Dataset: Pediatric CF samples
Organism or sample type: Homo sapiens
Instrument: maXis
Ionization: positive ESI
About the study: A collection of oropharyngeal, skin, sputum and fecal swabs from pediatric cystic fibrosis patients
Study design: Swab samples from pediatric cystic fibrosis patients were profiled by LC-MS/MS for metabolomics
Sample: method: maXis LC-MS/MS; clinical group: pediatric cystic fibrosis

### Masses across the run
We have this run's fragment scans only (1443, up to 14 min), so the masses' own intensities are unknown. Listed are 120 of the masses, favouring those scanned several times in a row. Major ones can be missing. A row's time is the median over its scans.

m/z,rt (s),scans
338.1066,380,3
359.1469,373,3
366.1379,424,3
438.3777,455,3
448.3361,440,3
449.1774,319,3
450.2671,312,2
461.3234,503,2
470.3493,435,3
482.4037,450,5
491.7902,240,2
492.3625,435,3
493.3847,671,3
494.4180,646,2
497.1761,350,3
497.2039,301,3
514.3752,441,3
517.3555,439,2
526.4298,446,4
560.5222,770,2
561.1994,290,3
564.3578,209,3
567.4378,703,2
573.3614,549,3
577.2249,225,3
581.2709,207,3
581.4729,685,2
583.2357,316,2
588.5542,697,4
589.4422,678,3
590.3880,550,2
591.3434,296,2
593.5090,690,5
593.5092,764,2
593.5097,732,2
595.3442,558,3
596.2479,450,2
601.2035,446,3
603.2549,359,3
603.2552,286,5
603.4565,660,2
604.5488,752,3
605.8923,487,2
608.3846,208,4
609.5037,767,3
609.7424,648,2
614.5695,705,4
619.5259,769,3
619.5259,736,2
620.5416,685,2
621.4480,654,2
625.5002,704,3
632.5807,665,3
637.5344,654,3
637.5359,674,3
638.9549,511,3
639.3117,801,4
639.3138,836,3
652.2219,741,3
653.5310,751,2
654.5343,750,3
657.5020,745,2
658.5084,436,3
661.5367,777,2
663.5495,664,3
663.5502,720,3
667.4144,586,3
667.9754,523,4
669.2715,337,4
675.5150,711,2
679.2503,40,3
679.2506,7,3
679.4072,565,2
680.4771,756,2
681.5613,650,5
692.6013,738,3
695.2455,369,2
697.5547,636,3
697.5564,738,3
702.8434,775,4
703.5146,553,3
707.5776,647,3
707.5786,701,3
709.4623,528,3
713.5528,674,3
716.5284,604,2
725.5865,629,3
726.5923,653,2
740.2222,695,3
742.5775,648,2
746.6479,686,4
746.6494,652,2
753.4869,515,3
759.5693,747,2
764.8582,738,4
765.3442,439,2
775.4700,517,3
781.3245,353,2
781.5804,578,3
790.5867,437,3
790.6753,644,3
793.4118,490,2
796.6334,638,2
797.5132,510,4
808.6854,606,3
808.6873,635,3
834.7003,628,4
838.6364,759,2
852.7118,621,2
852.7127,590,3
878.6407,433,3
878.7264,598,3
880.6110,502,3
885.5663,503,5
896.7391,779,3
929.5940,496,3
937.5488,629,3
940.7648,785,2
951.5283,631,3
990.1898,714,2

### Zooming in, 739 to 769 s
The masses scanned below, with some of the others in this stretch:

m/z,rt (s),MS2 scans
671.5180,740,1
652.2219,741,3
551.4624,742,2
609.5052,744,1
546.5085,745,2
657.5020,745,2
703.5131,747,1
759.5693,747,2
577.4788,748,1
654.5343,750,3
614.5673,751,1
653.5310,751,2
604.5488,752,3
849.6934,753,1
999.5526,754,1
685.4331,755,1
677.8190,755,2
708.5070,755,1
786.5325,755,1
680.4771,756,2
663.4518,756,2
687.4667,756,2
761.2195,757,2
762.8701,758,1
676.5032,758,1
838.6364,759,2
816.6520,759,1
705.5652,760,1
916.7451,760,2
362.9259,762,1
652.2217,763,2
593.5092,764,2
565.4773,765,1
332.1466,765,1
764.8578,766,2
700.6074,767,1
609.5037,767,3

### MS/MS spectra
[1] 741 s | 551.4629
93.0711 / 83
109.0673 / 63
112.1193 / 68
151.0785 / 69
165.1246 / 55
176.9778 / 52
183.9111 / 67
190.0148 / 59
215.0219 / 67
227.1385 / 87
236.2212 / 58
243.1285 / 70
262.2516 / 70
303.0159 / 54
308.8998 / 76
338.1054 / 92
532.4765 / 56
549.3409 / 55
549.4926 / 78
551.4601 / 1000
The ion is C32H64NaO5+. This ion alone may not settle the call.

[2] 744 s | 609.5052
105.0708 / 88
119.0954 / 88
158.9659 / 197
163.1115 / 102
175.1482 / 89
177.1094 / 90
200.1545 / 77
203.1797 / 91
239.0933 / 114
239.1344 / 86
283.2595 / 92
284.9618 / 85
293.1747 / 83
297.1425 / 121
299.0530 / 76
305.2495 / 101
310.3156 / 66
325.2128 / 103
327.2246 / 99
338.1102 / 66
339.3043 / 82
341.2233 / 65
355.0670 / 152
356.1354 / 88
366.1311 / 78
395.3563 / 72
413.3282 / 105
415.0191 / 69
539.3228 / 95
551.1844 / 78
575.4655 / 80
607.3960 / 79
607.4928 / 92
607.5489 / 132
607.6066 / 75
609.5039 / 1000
Tentative composition C37H69O6+. A better scan would help confirm this.

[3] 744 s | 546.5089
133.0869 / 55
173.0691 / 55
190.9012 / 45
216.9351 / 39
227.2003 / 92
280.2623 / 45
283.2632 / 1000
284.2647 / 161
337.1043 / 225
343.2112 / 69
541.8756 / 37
Likely formula C32H64O5 ([M+NH4]+, ion C32H68NO5+). Likely class: Fatty Acyls.
Peaks: 227.2003: C14H27O2+ | 280.2623: C18H34NO+ | 283.2632: C18H35O2+
Chance of each structure for C32H64O5 [M+NH4]+: 2-[2-(2-decoxyethoxy)ethoxy]ethyl hexadecanoate, CCCCCCCCCCCCCCCC(=O)OCCOCCOCCOCCCCCCCCCC 46% | something else 54%

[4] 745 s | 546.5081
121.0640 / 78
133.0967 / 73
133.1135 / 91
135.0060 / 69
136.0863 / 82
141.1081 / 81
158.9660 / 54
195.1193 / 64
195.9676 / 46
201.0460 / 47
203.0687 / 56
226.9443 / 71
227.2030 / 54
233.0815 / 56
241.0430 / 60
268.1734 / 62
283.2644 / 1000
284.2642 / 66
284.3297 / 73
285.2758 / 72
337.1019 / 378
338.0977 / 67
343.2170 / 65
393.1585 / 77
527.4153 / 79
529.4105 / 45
The ion is C32H68NO5+. A better scan would help confirm this.

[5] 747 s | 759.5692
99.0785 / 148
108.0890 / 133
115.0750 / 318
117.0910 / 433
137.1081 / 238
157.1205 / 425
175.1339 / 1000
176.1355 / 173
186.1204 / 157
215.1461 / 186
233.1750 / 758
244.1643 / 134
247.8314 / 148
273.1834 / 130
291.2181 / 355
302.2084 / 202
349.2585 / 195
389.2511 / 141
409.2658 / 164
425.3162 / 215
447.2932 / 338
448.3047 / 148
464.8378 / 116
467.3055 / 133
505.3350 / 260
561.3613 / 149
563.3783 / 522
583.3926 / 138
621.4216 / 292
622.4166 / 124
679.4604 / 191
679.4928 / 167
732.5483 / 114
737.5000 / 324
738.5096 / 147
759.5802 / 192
Tentative composition C44H80NaO8+. This ion alone may not settle the call. Some main peaks are unassigned, so the spectrum may be mixed.

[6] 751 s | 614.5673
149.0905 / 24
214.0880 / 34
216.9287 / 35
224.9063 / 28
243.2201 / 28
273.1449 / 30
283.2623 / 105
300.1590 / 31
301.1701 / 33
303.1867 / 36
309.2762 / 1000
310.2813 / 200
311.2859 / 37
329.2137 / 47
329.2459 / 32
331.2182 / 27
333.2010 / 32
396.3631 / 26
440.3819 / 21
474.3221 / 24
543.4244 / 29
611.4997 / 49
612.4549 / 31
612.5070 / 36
Tentative composition C37H76NO5+. A better scan would help confirm this.

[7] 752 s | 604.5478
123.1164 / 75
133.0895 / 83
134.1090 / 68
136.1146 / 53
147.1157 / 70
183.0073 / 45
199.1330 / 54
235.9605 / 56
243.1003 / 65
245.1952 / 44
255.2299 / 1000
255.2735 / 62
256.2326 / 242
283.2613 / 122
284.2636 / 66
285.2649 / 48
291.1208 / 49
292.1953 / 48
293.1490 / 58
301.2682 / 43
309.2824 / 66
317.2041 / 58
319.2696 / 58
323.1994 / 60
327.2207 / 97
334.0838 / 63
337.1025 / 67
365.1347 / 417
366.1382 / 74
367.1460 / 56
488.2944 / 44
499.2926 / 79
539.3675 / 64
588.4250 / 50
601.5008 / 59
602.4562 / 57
By mass alone: 147.1157 C11H15+, 123.1164 C9H15+.

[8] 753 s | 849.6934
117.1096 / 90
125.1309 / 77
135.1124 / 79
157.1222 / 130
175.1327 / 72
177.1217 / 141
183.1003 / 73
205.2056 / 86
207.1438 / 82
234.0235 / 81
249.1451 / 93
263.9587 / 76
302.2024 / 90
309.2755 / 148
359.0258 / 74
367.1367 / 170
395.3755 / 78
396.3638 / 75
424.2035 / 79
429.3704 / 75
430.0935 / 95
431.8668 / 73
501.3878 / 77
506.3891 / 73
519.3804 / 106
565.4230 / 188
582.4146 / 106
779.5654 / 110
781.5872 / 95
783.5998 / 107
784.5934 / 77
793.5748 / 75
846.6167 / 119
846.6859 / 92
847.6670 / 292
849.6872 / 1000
By mass alone: 157.1222 C9H17O2+, 135.1124 C5H15N2O2+.

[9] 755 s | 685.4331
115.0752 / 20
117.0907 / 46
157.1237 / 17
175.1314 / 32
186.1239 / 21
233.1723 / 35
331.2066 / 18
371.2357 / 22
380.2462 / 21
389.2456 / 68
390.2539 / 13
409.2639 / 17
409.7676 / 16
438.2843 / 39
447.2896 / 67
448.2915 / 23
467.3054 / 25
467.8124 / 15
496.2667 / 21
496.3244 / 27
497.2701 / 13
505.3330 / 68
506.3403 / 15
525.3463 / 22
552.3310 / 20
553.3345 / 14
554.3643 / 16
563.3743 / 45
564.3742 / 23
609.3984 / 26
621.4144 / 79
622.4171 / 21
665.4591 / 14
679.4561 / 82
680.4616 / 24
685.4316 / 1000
The ion is C42H63NaO4P+. This ion alone may not settle the call.

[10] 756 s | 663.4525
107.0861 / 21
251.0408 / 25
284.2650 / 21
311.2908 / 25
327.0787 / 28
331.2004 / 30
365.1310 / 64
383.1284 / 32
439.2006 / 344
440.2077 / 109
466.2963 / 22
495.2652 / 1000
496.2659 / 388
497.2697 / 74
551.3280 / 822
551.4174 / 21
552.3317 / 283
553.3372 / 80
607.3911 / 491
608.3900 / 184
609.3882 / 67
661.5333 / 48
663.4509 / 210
[M+H]+ of Tris(2,4-di-tert-butylphenyl)phosphate (C42H63O4P); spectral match. CC(C)(C)c1ccc(OP(=O)(Oc2ccc(C(C)(C)C)cc2C(C)(C)C)Oc2ccc(C(C)(C)C)cc2C(C)(C)C)c(C(C)(C)C)c1. Class: Organic phosphoric acids and derivatives.
Peaks: 439.2006: C26H32O4P+ | 440.2077: C26H33O4P+• | 495.2652: C30H40O4P+ | 551.3280: C34H48O4P+ | 607.3911: C38H56O4P+ | 663.4509: C42H64O4P+ precursor

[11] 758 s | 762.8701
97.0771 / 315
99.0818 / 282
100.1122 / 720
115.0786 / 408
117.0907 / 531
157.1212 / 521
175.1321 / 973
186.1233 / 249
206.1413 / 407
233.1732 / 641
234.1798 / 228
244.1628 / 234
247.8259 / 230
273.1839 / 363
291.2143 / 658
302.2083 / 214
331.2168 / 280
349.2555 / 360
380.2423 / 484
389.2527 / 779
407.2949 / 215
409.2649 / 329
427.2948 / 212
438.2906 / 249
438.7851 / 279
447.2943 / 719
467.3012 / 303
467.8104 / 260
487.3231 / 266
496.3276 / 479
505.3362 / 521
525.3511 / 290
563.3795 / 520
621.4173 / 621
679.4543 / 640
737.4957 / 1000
By mass alone: 117.0907 C6H13O2+, 100.1122 C6H14N+.

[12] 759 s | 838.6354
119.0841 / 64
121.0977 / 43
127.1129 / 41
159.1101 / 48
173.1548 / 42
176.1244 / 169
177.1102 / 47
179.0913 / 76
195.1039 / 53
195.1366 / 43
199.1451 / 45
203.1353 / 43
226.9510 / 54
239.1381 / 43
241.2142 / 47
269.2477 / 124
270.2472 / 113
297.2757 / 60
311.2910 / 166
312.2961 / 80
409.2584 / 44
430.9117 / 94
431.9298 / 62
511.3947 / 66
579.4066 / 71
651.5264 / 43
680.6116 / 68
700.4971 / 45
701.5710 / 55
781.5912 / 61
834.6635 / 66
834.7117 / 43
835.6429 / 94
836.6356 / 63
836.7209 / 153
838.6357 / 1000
Tentative composition C46H89NNaO10+. This ion alone may not settle the call.

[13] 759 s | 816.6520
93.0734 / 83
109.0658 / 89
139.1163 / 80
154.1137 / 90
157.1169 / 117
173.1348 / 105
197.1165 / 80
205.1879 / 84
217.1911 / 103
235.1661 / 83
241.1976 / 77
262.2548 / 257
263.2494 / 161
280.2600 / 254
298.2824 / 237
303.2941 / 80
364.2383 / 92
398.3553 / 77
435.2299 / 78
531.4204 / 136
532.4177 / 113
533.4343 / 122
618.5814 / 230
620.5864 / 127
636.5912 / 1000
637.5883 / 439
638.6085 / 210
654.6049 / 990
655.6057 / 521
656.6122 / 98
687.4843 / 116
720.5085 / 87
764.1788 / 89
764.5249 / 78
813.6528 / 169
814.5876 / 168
Likely formula C46H89NO10 ([M+H]+, ion C46H90NO10+).

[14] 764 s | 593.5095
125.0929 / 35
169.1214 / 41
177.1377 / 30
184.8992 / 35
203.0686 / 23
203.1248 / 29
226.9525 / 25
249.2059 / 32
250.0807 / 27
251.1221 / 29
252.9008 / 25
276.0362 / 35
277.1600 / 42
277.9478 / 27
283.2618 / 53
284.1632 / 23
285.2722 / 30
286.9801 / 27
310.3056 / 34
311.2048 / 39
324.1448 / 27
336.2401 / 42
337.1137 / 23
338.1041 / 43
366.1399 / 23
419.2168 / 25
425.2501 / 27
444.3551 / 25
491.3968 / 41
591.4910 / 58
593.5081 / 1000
Tentative composition C35H70NaO5+. This ion alone may not settle the call.

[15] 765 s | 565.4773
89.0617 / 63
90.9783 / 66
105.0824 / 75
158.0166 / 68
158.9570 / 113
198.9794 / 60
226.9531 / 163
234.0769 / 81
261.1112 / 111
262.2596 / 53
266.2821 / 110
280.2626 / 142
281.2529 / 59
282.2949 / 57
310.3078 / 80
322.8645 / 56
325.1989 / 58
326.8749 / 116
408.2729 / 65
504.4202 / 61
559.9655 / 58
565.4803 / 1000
Tentative composition C33H66NaO5+. This ion alone may not settle the call.

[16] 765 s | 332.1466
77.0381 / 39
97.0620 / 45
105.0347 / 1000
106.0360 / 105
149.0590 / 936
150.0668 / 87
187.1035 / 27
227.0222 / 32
Tentative composition C18H22NO5+. A better scan would help confirm this.

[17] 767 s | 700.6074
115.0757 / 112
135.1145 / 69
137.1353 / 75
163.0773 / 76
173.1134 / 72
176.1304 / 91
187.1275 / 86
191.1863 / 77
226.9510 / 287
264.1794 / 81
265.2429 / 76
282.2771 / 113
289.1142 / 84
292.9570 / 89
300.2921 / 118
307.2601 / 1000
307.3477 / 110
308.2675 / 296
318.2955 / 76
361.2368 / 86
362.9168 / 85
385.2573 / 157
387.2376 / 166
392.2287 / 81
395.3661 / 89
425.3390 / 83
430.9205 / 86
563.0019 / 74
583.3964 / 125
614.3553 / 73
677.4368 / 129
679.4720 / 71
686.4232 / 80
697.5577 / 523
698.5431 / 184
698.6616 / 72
Tentative composition C41H82NO7+. A better scan would help confirm this. Some main peaks are unassigned, so the spectrum may be mixed.

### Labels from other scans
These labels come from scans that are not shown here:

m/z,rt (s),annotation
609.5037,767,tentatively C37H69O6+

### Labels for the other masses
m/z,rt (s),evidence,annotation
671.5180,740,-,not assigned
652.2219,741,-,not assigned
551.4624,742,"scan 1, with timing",probably [M+Na]+ of the molecule that gives 546.5085 (C32H64O5)
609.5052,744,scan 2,tentatively C37H69O6+
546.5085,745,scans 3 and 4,probably C32H64O5 [M+NH4]+
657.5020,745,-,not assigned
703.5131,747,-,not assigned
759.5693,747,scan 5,tentatively C44H80NaO8+ (the spectrum may be mixed)
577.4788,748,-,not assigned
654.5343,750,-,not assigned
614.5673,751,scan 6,tentatively C37H76NO5+
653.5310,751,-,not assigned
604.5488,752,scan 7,not assigned
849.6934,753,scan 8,not assigned
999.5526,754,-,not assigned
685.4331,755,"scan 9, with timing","probably [M+Na]+ of the molecule that gives 663.4518 (putatively Tris(2,4-di-tert-butylphenyl)phosphate), usually a lab contaminant"
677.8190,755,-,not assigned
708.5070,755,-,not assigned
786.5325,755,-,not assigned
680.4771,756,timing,"probably [M+NH4]+ of the molecule that gives 663.4518 (putatively Tris(2,4-di-tert-butylphenyl)phosphate), usually a lab contaminant"
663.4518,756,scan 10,"putatively Tris(2,4-di-tert-butylphenyl)phosphate, C42H63O4P [M+H]+, usually a lab contaminant"
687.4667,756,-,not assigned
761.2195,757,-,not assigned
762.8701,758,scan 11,not assigned
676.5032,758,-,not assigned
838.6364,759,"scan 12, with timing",probably [M+Na]+ of the molecule that gives 816.6520 (C46H89NO10)
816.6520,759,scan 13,probably C46H89NO10 [M+H]+
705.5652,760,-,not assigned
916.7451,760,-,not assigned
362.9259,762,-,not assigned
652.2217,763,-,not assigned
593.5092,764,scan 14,tentatively C35H70NaO5+
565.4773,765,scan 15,tentatively C33H66NaO5+
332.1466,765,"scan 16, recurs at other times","tentatively C18H22NO5+ (perhaps background, or a peak's tail)"
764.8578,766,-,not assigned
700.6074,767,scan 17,tentatively C41H82NO7+ (the spectrum may be mixed)

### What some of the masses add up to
- At 745 s, 2 masses probably come from one molecule, C32H64O5: 546.5085 [M+NH4]+ and 551.4624 [M+Na]+.
- At 756 s, 3 masses probably come from one molecule, putatively Tris(2,4-di-tert-butylphenyl)phosphate (C42H63O4P), usually a lab contaminant: 663.4518 [M+H]+, 685.4331 [M+Na]+ and 680.4771 [M+NH4]+.
- At 759 s, 2 masses probably come from one molecule, C46H89NO10: 816.6520 [M+H]+ and 838.6364 [M+Na]+.